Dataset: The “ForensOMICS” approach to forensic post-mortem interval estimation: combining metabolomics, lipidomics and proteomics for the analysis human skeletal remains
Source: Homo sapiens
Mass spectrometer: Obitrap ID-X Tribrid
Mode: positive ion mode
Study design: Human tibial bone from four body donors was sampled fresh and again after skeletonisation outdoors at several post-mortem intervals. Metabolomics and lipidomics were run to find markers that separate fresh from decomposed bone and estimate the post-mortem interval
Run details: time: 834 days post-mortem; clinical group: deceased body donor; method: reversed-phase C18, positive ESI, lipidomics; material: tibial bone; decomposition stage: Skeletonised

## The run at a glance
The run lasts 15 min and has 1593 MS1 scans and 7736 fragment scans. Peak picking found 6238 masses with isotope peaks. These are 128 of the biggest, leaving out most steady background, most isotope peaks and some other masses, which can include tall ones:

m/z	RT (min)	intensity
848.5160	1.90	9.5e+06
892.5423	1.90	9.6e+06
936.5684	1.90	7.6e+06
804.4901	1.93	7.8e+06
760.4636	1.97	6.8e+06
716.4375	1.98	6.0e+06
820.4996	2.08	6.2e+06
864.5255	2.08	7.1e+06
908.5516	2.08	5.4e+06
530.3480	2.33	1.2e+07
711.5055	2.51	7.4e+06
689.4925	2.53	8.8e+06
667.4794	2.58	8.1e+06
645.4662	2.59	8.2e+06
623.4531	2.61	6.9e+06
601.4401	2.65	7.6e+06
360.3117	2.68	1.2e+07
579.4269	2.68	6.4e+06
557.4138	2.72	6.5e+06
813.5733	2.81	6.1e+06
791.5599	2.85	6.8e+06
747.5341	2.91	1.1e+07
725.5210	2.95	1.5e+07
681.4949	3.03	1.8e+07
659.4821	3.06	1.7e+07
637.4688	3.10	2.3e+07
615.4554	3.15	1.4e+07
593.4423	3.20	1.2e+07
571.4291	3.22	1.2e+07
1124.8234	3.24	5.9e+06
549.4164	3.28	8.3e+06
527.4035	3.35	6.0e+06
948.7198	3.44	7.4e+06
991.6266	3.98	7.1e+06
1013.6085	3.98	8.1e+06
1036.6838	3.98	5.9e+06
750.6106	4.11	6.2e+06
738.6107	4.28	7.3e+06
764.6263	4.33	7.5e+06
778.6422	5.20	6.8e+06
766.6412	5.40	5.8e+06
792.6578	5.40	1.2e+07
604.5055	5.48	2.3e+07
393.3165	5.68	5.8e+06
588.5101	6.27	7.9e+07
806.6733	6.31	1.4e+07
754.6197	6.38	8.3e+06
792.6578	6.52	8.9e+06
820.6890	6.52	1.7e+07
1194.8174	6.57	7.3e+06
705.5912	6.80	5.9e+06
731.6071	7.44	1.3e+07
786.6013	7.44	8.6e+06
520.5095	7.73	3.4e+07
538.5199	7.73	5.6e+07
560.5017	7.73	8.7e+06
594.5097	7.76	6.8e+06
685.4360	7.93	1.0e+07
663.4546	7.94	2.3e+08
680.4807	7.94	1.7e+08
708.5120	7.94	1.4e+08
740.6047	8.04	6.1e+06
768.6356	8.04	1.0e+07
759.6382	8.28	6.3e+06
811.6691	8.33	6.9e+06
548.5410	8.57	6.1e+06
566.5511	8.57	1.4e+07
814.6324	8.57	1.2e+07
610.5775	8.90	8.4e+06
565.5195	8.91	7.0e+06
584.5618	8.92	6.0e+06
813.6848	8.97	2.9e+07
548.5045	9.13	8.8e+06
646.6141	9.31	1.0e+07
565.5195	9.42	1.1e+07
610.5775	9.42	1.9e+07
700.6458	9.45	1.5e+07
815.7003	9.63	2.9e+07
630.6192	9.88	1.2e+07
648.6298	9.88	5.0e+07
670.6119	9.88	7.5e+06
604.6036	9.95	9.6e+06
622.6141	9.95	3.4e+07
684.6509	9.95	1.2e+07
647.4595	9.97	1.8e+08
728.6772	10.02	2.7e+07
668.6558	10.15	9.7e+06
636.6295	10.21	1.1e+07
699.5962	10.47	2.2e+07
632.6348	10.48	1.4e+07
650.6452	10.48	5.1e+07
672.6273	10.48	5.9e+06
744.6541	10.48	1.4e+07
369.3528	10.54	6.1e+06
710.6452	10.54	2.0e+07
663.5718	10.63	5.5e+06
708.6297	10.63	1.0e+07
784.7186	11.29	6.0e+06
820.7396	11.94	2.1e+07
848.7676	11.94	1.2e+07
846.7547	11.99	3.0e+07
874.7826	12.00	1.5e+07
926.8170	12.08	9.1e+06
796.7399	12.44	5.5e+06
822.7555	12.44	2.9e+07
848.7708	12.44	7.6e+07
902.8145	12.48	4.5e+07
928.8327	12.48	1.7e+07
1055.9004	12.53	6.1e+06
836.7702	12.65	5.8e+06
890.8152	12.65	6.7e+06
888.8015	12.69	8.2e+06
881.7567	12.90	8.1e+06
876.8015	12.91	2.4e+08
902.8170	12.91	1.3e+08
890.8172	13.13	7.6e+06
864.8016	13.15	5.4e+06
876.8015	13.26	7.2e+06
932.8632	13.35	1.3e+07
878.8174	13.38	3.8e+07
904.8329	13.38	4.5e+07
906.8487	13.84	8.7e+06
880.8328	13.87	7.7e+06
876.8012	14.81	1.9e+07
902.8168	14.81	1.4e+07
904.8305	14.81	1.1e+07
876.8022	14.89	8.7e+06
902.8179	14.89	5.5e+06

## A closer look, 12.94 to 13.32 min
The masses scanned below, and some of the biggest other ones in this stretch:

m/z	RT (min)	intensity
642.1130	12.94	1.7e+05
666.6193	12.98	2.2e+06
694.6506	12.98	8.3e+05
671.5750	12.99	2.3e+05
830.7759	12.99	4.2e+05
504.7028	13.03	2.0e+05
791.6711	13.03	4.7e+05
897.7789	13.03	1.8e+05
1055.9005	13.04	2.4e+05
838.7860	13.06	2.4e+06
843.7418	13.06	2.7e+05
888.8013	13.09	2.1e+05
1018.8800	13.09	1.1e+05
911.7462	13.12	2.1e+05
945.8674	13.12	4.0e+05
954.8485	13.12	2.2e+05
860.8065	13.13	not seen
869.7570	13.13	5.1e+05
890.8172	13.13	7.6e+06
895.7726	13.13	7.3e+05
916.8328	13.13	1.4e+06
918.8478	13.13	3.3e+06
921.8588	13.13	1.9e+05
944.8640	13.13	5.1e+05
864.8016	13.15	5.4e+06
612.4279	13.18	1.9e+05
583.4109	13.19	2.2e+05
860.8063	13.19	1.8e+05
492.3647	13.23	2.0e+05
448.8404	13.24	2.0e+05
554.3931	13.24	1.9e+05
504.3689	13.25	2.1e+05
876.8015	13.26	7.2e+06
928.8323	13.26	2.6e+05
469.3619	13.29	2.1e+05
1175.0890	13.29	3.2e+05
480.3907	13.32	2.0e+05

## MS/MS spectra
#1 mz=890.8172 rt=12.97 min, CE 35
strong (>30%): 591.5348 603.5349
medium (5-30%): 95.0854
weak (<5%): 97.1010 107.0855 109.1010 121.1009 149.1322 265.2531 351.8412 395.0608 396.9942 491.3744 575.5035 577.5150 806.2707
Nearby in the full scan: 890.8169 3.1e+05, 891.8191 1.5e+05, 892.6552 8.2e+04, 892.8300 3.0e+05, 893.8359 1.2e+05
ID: triacylglycerol; TG 53:2; C56H104O6; [M+NH4]+. Sum composition; the individual chains are not resolved.
Peaks: 95.0854 C7H11+; 109.1010 C8H13+; 591.5348 C38H71O4+; 603.5349 C39H71O4+

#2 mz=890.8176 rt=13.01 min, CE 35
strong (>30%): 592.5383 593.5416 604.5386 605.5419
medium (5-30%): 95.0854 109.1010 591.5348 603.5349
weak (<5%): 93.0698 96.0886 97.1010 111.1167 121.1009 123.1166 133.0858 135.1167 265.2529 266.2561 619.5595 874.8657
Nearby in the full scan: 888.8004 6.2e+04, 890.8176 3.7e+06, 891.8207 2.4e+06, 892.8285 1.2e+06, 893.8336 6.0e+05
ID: [M+NH4]+ of TG 53:2, C56H104O6 (rule-based lipid annotation).
Peaks: 95.0854 C7H11+; 97.1010 C7H13+; 109.1010 C8H13+; 121.1009 C9H13+; 591.5348 C38H71O4+; 603.5349 C39H71O4+

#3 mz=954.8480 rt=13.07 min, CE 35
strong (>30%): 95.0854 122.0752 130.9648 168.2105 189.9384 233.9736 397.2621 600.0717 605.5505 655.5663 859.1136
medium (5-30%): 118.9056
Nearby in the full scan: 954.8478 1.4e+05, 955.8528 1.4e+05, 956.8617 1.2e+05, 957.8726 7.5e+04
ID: Ion formula C61H112NO6+; adduct and structure open.

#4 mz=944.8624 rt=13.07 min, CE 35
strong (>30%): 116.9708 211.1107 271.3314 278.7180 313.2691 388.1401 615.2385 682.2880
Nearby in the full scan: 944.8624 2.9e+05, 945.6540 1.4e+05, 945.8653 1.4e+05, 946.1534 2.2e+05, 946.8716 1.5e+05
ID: Best ion formula, uncertain: C60H114NO6+. This scan alone may not settle the call. Some main peaks are unassigned, so the spectrum may be mixed.

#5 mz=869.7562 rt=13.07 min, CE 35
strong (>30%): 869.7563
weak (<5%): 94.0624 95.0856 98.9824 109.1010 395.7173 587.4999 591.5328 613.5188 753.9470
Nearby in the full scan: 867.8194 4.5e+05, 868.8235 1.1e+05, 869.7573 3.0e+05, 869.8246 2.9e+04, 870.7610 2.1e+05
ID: Ion formula C54H102NaO6+; adduct and structure open. This scan alone may not settle the call.

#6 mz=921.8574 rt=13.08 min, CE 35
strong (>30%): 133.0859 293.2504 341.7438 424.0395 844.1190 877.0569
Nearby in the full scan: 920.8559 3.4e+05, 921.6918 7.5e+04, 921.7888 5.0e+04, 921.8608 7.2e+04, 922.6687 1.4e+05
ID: Best ion formula, uncertain: C57H113N2O6+. Another ion of the same compound would help confirm this. The spectrum may be mixed.

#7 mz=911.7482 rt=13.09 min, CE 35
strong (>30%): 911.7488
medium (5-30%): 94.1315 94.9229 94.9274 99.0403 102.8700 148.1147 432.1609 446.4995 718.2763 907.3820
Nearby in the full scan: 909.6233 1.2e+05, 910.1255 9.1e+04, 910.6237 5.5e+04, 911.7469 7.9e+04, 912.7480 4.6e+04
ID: Appears at about the same time as scan 1, and together they fit one molecule, C56H104O6, as [M+NH4]+ there and [M+K]+ here. That would make the ion C56H104KO6+.

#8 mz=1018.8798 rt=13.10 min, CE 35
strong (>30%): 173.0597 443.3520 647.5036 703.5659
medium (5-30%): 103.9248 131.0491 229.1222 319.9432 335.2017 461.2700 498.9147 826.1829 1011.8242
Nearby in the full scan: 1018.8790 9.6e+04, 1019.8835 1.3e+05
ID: Best ion formula, uncertain: C66H116NO6+.
Peaks: 131.0491 C9H7O+; 173.0597 C11H9O2+; 229.1222 C15H17O2+; 443.3520 C29H47O3+; 461.2700 C30H37O4+; 647.5036 C43H67O4+; 703.5659 C47H75O4+

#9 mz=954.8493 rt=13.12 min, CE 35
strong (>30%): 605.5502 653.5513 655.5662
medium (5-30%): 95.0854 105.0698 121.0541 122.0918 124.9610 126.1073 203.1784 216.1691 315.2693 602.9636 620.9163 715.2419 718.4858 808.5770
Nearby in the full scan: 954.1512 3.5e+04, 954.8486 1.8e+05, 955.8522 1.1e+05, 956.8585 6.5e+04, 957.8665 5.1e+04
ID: Lipid: TG 58:5 (C61H108O6, [M+NH4]+).
Peaks: 95.0854 C7H11+; 105.0698 C8H9+; 203.1784 C15H23+; 605.5502 C39H73O4+; 653.5513 C43H73O4+; 655.5662 C43H75O4+

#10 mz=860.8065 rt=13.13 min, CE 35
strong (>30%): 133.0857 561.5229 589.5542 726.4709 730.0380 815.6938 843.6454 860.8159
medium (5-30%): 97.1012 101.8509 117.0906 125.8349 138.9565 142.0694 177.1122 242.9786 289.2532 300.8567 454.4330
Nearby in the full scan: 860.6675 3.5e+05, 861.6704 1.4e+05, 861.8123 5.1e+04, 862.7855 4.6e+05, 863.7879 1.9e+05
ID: Best ion formula, uncertain: C55H106NO5+.
Peaks: 97.1012 C7H13+; 117.0906 C6H13O2+; 289.2532 C20H33O+; 561.5229 C37H69O3+; 589.5542 C39H73O3+; 860.8159 precursor

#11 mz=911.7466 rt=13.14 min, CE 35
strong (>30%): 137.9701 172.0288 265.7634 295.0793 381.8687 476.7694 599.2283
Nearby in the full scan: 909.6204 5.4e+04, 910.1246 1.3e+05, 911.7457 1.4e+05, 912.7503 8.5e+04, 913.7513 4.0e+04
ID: Elutes with scan 1, and together they fit one molecule, C56H104O6, as [M+NH4]+ there and [M+K]+ here. The ion is then C56H104KO6+.

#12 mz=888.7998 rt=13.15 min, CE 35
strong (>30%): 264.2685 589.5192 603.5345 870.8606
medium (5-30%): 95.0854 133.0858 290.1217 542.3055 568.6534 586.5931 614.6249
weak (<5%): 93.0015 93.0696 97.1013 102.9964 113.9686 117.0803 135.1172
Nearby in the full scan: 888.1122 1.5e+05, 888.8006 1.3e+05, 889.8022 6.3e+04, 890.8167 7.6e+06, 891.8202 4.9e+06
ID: Ion formula C56H106NO6+; adduct and structure open. Estimated probability 0.92.
Peaks: 95.0854 C7H11+; 97.1013 C7H13+; 264.2685 C18H34N+; 586.5931 C40H76NO+; 589.5192 C38H69O4+; 603.5345 C39H71O4+; 614.6249 C42H80NO+

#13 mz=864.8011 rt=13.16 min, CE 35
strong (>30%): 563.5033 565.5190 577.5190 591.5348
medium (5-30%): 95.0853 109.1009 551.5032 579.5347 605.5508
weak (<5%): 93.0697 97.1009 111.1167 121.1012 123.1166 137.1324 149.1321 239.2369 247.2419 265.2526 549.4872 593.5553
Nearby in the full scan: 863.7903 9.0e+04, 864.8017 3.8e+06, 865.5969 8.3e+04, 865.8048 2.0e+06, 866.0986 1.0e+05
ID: [M+NH4]+ of TG 51:1, C54H102O6 (rule-based lipid annotation).
Peaks: 95.0853 C7H11+; 97.1009 C7H13+; 109.1009 C8H13+; 123.1166 C9H15+; 551.5032 C35H67O4+; 563.5033 C36H67O4+; 565.5190 C36H69O4+; 577.5190 C37H69O4+; 579.5347 C37H71O4+; 591.5348 C38H71O4+; 605.5508 C39H73O4+

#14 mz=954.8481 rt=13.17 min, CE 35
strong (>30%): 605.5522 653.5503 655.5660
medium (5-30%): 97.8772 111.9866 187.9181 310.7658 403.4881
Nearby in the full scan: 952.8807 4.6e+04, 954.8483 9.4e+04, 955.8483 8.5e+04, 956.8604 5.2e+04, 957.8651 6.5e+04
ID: Ion formula C61H112NO6+; adduct and structure open. Estimated probability 0.99.
Peaks: 653.5503 C43H73O4+; 655.5660 C43H75O4+

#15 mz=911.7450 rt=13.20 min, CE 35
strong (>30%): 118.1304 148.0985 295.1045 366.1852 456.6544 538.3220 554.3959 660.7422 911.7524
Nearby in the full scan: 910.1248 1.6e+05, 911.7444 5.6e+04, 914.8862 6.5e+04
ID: This mass peaks at the same time as that of scan 1, and the two masses fit one molecule, C56H104O6, as [M+NH4]+ there and [M+K]+ here. The ion is then C56H104KO6+.

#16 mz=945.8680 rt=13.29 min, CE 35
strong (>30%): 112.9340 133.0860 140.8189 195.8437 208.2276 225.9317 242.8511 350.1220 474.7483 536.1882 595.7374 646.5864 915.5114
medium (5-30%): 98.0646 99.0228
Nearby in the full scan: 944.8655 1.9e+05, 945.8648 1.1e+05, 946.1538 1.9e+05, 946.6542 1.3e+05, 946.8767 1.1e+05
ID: Best ion formula, uncertain: C60H114NO6+. What was isolated is the M+1 isotope of that ion. The spectrum may be mixed.

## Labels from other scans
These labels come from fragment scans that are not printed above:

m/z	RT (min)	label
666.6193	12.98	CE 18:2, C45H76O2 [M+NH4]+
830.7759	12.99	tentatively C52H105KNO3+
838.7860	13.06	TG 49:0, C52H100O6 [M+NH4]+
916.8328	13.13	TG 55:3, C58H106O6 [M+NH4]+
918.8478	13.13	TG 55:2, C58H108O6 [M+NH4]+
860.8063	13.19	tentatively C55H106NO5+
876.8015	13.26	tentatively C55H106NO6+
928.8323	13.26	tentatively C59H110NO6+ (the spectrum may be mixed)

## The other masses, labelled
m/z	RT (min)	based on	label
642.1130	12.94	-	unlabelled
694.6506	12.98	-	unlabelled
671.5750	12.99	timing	probably [M+Na]+ of the molecule that gives 666.6193 (CE 18:2)
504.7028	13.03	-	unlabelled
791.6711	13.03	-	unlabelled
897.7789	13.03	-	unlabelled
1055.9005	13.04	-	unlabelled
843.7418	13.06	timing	probably [M+Na]+ of the molecule that gives 838.7860 (TG 49:0)
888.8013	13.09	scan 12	C56H106NO6+
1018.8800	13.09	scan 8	tentatively C66H116NO6+
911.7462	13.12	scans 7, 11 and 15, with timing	probably [M+K]+ of the molecule that gives 890.8172 (TG 53:2)
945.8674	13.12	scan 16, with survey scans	probably an isotope peak of 944.8640
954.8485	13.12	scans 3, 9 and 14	TG 58:5, C61H108O6 [M+NH4]+
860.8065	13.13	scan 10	tentatively C55H106NO5+ (not in the survey scan, so doubtful)
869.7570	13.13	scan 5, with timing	probably [M+Na]+ of the molecule that gives 864.8016 (TG 51:1)
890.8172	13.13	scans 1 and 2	TG 53:2, C56H104O6 [M+NH4]+
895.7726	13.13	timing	probably [M+Na]+ of the molecule that gives 890.8172 (TG 53:2)
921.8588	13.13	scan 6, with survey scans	probably an isotope peak of 918.8478, and not the ion that its scan alone suggests
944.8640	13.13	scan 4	tentatively C60H114NO6+ (the spectrum may be mixed)
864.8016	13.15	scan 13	TG 51:1, C54H102O6 [M+NH4]+
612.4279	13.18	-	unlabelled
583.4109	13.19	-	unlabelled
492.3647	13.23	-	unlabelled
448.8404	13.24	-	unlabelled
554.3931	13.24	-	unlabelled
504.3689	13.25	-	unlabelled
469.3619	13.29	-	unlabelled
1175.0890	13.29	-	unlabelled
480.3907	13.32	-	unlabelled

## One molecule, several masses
- At 12.98 min, 2 masses probably come from one molecule, CE 18:2 (C45H76O2): 666.6193 [M+NH4]+ and 671.5750 [M+Na]+.
- At 13.06 min, 2 masses probably come from one molecule, TG 49:0 (C52H100O6): 838.7860 [M+NH4]+ and 843.7418 [M+Na]+.
- At 13.13 min, 3 masses probably come from one molecule, TG 53:2 (C56H104O6): 890.8172 [M+NH4]+, 895.7726 [M+Na]+ and 911.7462 [M+K]+.
- At 13.15 min, 2 masses probably come from one molecule, TG 51:1 (C54H102O6): 864.8016 [M+NH4]+ and 869.7570 [M+Na]+.